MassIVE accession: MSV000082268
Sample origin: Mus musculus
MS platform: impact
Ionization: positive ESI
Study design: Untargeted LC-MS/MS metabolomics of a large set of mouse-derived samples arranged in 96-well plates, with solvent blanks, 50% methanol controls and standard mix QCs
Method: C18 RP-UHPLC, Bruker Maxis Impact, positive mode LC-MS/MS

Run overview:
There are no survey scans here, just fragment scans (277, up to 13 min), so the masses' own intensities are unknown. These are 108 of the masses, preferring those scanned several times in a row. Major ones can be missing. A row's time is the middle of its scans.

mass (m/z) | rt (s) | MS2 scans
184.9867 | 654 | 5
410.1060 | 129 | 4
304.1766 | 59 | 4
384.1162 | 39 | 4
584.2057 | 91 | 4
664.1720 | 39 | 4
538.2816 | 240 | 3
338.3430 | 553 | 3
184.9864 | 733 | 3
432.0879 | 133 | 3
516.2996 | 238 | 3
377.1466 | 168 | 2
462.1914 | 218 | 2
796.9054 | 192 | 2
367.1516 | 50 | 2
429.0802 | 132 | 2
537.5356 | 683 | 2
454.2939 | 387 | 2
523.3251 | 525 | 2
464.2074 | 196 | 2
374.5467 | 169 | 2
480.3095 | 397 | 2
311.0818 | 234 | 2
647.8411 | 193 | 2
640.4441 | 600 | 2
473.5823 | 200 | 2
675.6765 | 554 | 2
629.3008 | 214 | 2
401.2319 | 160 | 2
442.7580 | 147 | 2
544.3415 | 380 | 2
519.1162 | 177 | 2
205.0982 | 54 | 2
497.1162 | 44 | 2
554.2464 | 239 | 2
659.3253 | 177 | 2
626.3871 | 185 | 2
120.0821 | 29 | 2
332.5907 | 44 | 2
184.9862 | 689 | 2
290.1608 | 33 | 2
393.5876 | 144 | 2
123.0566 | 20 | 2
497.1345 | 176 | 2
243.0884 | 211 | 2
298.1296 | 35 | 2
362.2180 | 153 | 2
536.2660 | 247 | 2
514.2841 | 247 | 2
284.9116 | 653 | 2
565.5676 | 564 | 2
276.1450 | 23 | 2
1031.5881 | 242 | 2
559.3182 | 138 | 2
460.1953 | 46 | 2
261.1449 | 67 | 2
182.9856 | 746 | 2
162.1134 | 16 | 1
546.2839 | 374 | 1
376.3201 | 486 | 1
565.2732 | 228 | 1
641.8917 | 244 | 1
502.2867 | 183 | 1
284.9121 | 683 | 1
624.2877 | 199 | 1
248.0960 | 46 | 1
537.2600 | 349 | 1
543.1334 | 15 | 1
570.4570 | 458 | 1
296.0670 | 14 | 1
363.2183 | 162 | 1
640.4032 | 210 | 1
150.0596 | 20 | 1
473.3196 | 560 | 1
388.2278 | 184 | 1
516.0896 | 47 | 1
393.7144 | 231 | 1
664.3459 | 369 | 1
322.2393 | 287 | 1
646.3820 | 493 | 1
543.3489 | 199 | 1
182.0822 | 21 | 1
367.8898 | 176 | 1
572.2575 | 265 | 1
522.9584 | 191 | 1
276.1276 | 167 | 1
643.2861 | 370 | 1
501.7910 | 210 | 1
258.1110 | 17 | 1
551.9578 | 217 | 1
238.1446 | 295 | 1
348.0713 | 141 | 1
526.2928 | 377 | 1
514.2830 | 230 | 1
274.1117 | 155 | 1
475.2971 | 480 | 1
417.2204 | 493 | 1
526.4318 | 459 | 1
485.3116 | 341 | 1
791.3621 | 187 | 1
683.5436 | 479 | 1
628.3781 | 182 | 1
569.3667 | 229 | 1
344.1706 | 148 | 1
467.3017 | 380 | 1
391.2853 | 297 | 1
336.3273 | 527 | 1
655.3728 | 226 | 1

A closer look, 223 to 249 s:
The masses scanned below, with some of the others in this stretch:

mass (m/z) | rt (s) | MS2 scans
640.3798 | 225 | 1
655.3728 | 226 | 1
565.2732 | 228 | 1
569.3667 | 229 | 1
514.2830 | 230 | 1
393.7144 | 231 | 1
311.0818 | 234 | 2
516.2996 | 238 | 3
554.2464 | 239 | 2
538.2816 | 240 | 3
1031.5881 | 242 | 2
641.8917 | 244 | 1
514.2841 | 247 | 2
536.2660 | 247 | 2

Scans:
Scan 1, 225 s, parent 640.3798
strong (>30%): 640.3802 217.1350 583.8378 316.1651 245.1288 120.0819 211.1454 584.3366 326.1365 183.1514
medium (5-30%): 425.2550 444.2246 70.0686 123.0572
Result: Small ions: 120.0819 C8H10N+. Possible markers: 120.0819 (phenylalanine immonium).

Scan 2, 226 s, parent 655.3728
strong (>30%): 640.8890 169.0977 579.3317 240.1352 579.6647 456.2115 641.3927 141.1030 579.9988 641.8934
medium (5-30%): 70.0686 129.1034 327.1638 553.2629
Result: Small ions: 129.1034 C6H13N2O+.

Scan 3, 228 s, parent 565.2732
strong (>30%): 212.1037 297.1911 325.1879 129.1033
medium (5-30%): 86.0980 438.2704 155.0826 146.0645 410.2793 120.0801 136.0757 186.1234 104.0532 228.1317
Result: Small ions: 155.0826 C7H11N2O2+, 129.1033 C6H13N2O+.

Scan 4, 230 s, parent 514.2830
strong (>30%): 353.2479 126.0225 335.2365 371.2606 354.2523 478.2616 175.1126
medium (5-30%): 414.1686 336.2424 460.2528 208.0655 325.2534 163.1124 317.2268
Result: Ion formula C26H44NO7S+; adduct and structure open. This scan alone may not settle the call.

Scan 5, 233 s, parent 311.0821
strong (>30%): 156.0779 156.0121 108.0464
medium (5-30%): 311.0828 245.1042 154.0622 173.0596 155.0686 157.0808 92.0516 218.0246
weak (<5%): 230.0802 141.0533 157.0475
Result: Likely Sulfadimethoxine, COc1cc(NS(=O)(=O)c2ccc(N)cc2)nc(OC)n1 (C12H14N4O4S, [M+H]+).
Peak formulas, by exact mass: 154.0622 = C6H8N3O2+ (loss of C6H7NO2S); 156.0121 = C6H6NO2S+ (loss of C6H9N3O2); 156.0779 = C6H10N3O2+ (loss of C6H5NO2S); 218.0246 = C6H8N3O4S+ (loss of C6H7N); 245.1042 = C12H13N4O2+ (loss of H2O2S); 311.0828 = precursor
Chance of each structure for C12H14N4O4S [M+H]+: 0.79 Sulfadimethoxine, COc1cc(NS(=O)(=O)c2ccc(N)cc2)nc(OC)n1; 0.09 sulphamoprine, COc1cc(OC)nc(NS(=O)(=O)c2ccc(N)cc2)n1; 0.05 Sulfadoxine, COc1ncnc(NS(=O)(=O)c2ccc(N)cc2)c1OC; 0.07 not listed

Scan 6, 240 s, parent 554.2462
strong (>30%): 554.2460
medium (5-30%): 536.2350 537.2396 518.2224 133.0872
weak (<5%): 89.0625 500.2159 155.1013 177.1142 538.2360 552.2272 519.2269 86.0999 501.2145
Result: Neutral losses: 3 H2O to 500.2159. Small ions: 133.0872 C6H13O3+. Possible markers: 133.0872 (polyethylene glycol unit).

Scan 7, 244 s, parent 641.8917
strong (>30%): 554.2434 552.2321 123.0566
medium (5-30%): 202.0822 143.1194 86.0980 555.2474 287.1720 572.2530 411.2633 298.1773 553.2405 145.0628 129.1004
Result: Small ions: 143.1194 C7H15N2O+, 123.0566 C6H7N2O+.

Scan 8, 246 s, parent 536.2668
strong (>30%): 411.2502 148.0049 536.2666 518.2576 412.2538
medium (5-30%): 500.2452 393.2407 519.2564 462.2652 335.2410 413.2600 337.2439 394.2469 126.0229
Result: Ion formula C26H43NNaO7S+; adduct and structure open.
Peak formulas, by exact mass: 126.0229 = C2H8NO3S+; 337.2439 = C17H37O4S+ (loss of C9H6NNaO3); 518.2576 = C26H41NNaO6S+ (loss of H2O); 536.2666 = precursor

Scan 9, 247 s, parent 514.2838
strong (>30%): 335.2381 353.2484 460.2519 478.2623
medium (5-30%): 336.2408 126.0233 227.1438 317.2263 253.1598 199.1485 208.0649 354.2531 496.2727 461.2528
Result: Likely 7-oxo-taurodeoxycholate, CC(CCC(=O)NCCS(=O)(=O)O)C1CCC2C3C(=O)CC4CC(O)CCC4(C)C3CC(O)C12C (C26H43NO7S, [M+H]+).
Peak formulas, by exact mass: 126.0233 = C2H8NO3S+; 199.1485 = C15H19+; 208.0649 = C7H14NO4S+; 227.1438 = C16H19O+; 253.1598 = C18H21O+; 335.2381 = C24H31O+; 353.2484 = C24H33O2+; 460.2519 = C23H40O7S+•
Chance of each structure for C26H43NO7S [M+H]+: 0.70 7-oxo-taurodeoxycholate, CC(CCC(=O)NCCS(=O)(=O)O)C1CCC2C3C(=O)CC4CC(O)CCC4(C)C3CC(O)C12C; 0.30 not listed

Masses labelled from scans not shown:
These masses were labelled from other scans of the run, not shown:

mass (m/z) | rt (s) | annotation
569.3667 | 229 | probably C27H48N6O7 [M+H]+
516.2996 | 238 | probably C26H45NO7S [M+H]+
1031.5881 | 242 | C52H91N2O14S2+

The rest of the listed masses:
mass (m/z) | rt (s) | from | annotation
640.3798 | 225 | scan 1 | no label
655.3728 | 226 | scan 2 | no label
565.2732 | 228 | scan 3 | no label
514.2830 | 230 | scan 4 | probably C26H44NO7S+
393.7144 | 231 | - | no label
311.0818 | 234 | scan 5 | likely Sulfadimethoxine, C12H14N4O4S [M+H]+, often an added standard
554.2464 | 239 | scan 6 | no label
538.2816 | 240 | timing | probably [M+Na]+ of the molecule that gives 516.2996 (C26H45NO7S)
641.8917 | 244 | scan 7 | no label
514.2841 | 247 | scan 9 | likely 7-oxo-taurodeoxycholate, C26H43NO7S [M+H]+
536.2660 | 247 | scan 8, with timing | probably [M+Na]+ of the molecule that gives 514.2841 (likely 7-oxo-taurodeoxycholate)

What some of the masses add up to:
- At 238 s, 2 masses probably come from one molecule, C26H45NO7S: 516.2996 [M+H]+ and 538.2816 [M+Na]+.
- At 247 s, 2 masses probably come from one molecule, likely 7-oxo-taurodeoxycholate (C26H43NO7S): 514.2841 [M+H]+ and 536.2660 [M+Na]+.